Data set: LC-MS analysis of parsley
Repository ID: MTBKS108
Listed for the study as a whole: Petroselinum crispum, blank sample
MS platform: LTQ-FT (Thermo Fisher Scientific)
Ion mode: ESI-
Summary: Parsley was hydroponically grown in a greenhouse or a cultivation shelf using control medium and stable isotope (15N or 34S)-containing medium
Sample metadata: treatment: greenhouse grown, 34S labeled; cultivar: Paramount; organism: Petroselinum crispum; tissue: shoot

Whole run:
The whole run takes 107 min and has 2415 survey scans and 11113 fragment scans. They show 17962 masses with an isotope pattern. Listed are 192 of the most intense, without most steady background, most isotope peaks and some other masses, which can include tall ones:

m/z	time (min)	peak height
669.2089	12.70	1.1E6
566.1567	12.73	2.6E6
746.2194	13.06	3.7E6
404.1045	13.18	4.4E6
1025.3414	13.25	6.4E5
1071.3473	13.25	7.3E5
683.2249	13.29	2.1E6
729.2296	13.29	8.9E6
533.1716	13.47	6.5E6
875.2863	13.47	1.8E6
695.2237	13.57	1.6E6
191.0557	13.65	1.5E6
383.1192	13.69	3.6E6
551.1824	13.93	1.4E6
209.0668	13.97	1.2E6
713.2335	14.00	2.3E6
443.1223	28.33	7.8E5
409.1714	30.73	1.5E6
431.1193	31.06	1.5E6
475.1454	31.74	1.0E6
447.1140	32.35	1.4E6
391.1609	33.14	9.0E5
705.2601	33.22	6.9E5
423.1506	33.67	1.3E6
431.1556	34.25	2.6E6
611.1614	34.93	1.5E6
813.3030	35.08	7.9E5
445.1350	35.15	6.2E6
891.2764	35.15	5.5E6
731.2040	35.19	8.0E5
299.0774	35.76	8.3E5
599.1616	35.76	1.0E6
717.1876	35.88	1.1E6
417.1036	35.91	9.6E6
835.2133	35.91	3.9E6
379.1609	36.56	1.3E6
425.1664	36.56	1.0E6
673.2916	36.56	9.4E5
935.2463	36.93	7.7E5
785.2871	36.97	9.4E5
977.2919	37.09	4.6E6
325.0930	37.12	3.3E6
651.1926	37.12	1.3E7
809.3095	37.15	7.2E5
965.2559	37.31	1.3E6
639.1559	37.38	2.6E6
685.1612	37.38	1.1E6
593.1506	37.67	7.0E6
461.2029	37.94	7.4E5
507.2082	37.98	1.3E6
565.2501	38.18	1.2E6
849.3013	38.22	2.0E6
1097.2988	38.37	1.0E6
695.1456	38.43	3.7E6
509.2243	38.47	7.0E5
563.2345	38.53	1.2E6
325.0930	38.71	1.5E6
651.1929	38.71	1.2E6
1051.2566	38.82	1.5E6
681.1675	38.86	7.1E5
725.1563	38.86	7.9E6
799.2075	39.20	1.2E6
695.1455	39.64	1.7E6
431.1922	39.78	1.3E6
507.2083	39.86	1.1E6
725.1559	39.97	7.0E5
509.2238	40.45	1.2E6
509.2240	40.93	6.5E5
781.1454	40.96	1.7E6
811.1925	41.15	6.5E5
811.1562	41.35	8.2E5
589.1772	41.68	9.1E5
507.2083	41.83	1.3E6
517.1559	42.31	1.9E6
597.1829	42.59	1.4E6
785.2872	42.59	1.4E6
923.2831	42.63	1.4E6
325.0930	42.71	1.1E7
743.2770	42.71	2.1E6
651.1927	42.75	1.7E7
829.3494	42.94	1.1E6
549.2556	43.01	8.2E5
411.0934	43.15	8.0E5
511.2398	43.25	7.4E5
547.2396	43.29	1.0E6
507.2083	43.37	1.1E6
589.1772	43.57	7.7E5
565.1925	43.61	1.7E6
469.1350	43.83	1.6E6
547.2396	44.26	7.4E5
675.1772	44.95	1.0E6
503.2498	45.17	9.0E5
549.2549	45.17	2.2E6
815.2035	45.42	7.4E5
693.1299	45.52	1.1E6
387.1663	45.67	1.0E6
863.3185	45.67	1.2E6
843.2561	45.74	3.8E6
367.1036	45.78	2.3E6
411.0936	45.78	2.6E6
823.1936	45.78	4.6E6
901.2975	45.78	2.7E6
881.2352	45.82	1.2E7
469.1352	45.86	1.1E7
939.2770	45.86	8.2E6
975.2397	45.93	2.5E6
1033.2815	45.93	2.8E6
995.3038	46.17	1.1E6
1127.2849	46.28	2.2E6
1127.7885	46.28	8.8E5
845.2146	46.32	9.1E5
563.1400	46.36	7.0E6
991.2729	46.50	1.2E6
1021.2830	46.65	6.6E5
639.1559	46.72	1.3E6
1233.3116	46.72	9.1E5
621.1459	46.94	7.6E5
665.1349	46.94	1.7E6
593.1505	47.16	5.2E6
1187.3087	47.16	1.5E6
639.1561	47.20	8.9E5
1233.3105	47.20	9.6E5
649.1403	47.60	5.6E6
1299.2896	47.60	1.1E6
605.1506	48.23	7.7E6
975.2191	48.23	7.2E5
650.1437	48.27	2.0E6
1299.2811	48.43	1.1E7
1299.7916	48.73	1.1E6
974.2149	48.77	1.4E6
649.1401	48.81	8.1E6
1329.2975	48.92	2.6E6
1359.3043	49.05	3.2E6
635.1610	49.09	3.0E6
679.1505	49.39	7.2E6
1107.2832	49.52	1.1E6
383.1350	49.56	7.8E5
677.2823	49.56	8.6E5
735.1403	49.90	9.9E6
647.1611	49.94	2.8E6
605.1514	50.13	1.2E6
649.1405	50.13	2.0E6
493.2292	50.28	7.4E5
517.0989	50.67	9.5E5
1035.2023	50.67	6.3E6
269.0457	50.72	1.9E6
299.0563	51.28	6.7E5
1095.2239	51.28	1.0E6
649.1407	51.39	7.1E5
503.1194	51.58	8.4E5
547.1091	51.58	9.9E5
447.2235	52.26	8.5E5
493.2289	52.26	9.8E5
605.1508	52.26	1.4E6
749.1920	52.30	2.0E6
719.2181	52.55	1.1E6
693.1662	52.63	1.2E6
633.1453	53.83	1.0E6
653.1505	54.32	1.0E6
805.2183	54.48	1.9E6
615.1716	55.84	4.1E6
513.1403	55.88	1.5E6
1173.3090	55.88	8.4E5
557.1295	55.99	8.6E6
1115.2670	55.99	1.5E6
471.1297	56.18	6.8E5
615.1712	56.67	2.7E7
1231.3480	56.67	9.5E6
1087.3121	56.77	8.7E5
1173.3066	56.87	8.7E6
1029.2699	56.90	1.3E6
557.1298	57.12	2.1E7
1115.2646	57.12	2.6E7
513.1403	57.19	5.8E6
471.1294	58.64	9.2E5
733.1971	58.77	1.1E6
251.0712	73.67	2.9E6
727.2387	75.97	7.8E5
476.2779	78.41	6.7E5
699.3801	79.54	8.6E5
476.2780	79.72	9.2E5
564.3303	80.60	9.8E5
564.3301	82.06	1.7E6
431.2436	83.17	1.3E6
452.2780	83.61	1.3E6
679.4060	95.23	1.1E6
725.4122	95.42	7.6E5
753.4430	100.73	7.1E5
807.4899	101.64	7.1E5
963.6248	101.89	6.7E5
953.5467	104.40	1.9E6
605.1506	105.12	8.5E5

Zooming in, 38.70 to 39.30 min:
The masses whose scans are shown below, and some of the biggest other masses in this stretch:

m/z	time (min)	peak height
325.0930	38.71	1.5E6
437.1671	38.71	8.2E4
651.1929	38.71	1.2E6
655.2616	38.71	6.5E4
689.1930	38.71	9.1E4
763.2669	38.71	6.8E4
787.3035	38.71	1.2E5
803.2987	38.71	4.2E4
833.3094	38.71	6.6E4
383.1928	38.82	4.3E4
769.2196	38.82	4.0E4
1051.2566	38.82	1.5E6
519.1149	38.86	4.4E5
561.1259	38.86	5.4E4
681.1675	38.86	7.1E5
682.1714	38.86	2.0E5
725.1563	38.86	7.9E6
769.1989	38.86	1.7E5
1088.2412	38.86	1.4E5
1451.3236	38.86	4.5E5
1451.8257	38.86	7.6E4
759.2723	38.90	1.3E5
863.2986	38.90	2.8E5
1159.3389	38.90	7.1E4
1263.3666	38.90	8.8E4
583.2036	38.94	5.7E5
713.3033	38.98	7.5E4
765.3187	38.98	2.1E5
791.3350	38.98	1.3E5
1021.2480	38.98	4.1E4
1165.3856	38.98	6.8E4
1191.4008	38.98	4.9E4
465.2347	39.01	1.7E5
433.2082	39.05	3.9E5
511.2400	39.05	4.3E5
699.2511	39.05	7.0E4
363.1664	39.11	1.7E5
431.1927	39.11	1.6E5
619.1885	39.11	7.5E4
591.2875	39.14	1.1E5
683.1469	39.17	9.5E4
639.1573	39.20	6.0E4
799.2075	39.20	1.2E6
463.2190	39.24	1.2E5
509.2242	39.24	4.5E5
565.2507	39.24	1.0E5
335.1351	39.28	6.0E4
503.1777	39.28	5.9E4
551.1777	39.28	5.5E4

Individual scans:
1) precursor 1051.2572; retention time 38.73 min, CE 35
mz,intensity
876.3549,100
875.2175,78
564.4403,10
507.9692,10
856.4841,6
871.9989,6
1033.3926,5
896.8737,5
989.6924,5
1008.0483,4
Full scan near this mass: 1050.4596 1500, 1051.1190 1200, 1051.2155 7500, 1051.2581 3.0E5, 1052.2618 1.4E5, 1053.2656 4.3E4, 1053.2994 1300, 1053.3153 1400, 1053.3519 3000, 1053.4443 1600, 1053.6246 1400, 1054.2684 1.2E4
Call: C46H51O28-; most likely C46H52O28 as [M-H]-. No structure assigned. Much of the strong signal is not assigned to this ion.

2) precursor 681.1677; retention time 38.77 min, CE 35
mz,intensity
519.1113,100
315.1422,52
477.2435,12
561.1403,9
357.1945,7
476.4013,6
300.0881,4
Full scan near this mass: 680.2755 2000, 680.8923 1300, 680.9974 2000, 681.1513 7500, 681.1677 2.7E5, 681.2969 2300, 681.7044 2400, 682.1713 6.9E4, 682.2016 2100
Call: Ion formula probably C30H33O18-. A better scan would help confirm this.

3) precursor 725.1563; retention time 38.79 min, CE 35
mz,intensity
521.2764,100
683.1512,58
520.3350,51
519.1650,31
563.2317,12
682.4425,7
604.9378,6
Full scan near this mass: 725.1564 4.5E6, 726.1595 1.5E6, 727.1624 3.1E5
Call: Ion formula probably C31H33O20-. Much of the strong signal is not assigned to this ion.

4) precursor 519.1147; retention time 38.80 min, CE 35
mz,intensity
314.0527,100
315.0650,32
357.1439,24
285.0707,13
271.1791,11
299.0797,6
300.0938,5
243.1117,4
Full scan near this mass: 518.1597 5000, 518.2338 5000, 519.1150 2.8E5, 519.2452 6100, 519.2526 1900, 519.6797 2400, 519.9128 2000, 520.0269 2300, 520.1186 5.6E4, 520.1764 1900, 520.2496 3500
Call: Ion formula probably C24H23O13-. Possibly formed in the source. Much of the strong signal is not assigned to this ion.

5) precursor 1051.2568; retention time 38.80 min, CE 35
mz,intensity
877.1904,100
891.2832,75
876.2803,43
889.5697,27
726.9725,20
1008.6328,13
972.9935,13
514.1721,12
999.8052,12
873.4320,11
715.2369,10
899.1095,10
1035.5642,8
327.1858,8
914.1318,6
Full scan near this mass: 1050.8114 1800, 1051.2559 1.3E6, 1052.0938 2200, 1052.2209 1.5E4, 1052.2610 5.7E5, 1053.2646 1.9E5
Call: Ion formula probably C46H51O28-. A better scan would help confirm this.

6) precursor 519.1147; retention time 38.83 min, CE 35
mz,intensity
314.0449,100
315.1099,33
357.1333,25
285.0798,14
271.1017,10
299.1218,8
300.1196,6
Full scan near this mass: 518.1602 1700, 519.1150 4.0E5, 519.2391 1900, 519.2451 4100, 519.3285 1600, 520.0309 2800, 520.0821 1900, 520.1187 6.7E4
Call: Ion formula probably C24H23O13-. Possibly formed in the source.

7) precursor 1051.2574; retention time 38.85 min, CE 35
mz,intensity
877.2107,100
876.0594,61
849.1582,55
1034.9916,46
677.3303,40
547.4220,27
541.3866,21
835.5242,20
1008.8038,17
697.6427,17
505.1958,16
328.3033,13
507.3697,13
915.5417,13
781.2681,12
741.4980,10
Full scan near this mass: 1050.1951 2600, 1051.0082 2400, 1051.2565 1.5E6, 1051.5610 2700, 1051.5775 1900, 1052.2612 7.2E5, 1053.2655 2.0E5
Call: Ion formula probably C46H51O28-. A better scan would help confirm this. Much of the strong signal is not assigned to this ion.

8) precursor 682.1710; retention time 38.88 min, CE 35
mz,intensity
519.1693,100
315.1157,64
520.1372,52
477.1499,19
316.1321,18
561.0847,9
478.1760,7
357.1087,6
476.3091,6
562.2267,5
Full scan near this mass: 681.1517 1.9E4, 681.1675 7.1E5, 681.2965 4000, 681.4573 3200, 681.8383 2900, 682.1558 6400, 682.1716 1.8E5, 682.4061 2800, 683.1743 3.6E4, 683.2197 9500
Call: Ion formula probably C30H33O18-. What was isolated is the M+1 isotope of that ion.

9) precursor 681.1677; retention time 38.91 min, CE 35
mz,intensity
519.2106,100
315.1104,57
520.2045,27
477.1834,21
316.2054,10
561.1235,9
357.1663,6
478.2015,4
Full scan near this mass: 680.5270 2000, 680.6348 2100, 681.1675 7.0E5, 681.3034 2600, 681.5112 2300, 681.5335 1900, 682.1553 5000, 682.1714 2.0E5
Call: Ion formula probably C30H33O18-. A better scan would help confirm this. Much of the strong signal is not assigned to this ion.

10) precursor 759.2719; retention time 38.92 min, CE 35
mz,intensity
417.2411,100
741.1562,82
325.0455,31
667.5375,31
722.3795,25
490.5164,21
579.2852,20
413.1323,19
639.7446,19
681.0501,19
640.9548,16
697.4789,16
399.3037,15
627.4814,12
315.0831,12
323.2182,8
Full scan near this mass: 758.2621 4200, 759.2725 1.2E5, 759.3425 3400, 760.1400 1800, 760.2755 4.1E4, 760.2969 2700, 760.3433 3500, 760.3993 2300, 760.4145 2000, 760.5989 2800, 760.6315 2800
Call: Ion formula probably C34H47O19-. A better scan would help confirm this. Much of the strong signal is not assigned to this ion.

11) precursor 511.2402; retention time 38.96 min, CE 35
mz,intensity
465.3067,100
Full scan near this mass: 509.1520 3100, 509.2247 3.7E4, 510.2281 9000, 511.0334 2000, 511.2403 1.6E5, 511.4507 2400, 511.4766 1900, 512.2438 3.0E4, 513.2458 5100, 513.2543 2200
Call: Ion formula probably C22H39O13-. A better scan would help confirm this. Much of the strong signal is not assigned to this ion.

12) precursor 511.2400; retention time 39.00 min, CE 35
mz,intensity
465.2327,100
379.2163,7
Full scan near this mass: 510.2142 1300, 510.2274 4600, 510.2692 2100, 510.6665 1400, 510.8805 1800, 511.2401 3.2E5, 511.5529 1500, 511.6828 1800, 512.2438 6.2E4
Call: The ion is C22H39O13-.
Fragment ions: 465.2327 C21H37O11- (loss of CH2O2)

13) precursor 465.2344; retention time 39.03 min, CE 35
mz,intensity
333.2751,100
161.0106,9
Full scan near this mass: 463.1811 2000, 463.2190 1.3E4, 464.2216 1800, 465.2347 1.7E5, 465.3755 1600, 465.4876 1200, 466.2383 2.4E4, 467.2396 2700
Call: Ion formula probably C21H37O11-. Another ion of the same compound would help confirm this. Much of the strong signal is not assigned to this ion.

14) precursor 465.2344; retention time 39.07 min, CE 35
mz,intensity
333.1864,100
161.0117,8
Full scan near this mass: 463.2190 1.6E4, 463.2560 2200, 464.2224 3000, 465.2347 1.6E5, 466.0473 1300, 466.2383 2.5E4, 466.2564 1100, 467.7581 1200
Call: Ion formula probably C21H37O11-. Another ion of the same compound would help confirm this. Much of the strong signal is not assigned to this ion.

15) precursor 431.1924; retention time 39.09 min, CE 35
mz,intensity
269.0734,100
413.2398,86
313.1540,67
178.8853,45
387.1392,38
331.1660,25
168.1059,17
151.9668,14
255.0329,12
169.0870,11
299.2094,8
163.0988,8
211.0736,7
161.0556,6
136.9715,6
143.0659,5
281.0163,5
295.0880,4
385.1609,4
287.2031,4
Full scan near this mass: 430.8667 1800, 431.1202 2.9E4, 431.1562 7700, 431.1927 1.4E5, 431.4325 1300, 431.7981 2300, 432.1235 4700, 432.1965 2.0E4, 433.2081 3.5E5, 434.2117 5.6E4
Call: Ion formula probably C20H31O10-. A better scan would help confirm this. Much of the strong signal is not assigned to this ion.

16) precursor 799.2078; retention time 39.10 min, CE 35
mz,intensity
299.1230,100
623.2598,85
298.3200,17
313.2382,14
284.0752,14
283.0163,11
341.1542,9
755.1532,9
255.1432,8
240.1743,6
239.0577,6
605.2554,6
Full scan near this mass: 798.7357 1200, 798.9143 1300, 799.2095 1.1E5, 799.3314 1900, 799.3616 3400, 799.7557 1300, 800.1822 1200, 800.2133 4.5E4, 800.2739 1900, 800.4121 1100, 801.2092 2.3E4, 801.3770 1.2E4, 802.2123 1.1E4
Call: Ion formula probably C38H39O19-. A better scan would help confirm this. Much of the strong signal is not assigned to this ion.

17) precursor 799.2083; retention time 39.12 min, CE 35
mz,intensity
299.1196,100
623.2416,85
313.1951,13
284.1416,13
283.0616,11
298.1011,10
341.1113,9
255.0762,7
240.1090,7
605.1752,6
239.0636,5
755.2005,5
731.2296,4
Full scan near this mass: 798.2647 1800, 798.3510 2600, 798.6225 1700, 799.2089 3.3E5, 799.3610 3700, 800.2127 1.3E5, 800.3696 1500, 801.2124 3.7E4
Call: Ion formula probably C38H39O19-. A better scan would help confirm this. Much of the strong signal is not assigned to this ion.

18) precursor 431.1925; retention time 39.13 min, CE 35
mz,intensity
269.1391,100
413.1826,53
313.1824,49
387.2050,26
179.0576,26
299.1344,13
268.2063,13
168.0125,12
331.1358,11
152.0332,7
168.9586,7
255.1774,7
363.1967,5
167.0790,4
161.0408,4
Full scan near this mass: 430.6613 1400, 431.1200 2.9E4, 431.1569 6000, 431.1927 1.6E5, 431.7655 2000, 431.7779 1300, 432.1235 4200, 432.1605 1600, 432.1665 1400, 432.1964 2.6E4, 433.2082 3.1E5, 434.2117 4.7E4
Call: Ion formula probably C20H31O10-.
Fragment ions: 413.1826 C20H29O9- (loss of H2O); 299.1344 C11H23O9-; 269.1391 C14H21O5-

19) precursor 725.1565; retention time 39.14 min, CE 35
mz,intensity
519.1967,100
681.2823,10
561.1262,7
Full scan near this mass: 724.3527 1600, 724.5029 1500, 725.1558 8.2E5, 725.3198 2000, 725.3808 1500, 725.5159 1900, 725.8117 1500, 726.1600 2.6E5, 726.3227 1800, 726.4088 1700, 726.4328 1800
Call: Ranked ion formulas (unconfirmed): C23H39N2O20P2- 0.19.

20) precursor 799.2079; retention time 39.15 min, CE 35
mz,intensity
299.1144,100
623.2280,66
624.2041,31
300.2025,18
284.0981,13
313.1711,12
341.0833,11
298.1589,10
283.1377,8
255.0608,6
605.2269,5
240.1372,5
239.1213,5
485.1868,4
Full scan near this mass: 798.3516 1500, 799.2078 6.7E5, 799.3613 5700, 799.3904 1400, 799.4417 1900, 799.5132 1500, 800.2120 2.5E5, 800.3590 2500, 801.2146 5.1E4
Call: Tentatively isoscoparin 2''-[6-(E)-feruloylglucoside], COc1cc(C=CC(=O)OCC2OC(OC3C(c4c(O)cc5oc(-c6ccc(O)c(OC)c6)cc(=O)c5c4O)OC(CO)C(O)C3O)C(O)C(O)C2O)ccc1O or a related isomer (C38H40O19, [M-H]-). A better scan would help confirm this.
Possible structures for C38H40O19 [M-H]- (probability): 9% isoscoparin 2''-[6-(E)-feruloylglucoside], COc1cc(C=CC(=O)OCC2OC(OC3C(c4c(O)cc5oc(-c6ccc(O)c(OC)c6)cc(=O)c5c4O)OC(CO)C(O)C3O)C(O)C(O)C2O)ccc1O; 8% COc1cc(C=CC(=O)OCC2OC(Oc3c(-c4ccc(O)c(OC)c4)oc4cc(O)cc(O)c4c3=O)C(OC3OC(C)C(O)C(O)C3O)C(O)C2O)ccc1O; 6% CCC1OC(Oc2c(-c3ccc(O)c(O)c3)oc3cc(O)cc(O)c3c2=O)C(OC2OC(COC(=O)C=Cc3ccc(O)c(OC)c3)C(O)C(O)C2O)C(O)C1O; 4% COc1cc(C=CC(=O)OCC2OC(OC3C(Oc4c(-c5ccc(O)c(O)c5)oc5cc(C)cc(O)c5c4=O)OC(CO)C(O)C3O)C(O)C(O)C2O)ccc1O; 3% Isorhamnetin 3-(3'''-ferulylrobinobioside), COc1cc(C=CC(=O)OC2C(O)C(C)OC(OCC3OC(Oc4c(-c5ccc(O)c(OC)c5)oc5cc(O)cc(O)c5c4=O)C(O)C(O)C3O)C2O)ccc1O; 70% something else
Fragment ions: 341.0833 C22H13O4-; 299.1144 C14H19O7-

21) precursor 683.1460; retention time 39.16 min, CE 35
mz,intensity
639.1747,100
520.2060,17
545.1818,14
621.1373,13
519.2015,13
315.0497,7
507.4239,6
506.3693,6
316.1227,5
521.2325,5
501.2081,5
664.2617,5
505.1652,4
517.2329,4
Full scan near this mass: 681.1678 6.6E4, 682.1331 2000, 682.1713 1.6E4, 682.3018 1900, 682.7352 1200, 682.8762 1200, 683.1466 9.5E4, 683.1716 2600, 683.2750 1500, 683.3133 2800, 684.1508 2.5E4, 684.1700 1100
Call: Ion formula probably C29H31O19-. A better scan would help confirm this. Much of the strong signal is not assigned to this ion.

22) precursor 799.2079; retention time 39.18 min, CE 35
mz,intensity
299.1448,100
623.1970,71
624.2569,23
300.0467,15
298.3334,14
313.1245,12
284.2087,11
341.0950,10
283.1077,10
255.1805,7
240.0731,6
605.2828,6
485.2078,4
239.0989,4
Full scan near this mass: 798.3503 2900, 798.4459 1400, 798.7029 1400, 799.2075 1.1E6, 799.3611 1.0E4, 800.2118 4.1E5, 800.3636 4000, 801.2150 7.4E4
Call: Ion formula probably C38H39O19-. A better scan would help confirm this.

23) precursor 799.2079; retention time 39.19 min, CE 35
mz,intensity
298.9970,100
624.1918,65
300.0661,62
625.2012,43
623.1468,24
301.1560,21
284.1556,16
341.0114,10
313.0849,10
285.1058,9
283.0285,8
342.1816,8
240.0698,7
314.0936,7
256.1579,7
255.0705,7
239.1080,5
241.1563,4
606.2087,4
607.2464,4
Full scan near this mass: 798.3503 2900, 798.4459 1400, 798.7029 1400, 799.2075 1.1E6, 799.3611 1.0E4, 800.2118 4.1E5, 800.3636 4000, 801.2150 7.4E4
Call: Ion formula probably C38H39O19-. A better scan would help confirm this.

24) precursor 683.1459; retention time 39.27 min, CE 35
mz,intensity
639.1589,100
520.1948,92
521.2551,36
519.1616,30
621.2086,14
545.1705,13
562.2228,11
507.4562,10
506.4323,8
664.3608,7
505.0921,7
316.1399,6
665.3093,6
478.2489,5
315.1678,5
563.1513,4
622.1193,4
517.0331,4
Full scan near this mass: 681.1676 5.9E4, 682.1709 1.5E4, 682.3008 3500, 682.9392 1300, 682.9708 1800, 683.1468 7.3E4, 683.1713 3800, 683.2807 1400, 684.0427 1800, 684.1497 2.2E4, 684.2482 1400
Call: Ion formula probably C29H31O19-. Much of the strong signal is not assigned to this ion.

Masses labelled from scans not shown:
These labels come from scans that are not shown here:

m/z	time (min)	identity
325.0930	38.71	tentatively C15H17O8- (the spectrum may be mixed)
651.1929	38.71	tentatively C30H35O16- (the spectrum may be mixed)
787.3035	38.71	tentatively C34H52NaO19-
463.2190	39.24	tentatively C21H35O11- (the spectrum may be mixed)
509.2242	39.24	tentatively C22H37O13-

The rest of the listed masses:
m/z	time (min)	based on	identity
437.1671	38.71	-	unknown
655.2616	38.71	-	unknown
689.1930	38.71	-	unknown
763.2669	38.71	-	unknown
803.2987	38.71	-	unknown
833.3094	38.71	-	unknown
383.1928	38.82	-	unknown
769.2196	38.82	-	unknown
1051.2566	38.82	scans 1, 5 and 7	probably C46H52O28 [M-H]- (the spectrum may be mixed)
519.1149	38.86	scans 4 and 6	tentatively C24H23O13- (the spectrum may be mixed)
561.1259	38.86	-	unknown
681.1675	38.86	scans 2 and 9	tentatively C30H33O18-
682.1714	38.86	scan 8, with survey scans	probably an isotope peak of 681.1675
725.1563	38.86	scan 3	tentatively C31H33O20- (the spectrum may be mixed)
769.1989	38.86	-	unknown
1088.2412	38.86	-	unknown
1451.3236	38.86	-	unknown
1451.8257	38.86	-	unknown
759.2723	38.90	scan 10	tentatively C34H47O19- (the spectrum may be mixed)
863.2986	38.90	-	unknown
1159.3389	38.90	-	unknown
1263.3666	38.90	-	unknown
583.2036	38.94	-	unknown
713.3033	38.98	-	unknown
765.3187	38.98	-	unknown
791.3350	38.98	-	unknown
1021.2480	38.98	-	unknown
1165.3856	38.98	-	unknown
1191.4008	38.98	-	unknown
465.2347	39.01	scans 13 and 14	tentatively C21H37O11- (the spectrum may be mixed)
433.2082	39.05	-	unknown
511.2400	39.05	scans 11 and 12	tentatively C22H39O13- (the spectrum may be mixed)
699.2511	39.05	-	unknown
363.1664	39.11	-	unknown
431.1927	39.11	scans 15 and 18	tentatively C20H31O10- (the spectrum may be mixed)
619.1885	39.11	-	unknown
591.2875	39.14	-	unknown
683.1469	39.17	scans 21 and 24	tentatively C29H31O19- (the spectrum may be mixed)
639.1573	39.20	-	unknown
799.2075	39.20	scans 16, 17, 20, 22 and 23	tentatively isoscoparin 2''-[6-(E)-feruloylglucoside] or an isomer, C38H40O19 [M-H]-
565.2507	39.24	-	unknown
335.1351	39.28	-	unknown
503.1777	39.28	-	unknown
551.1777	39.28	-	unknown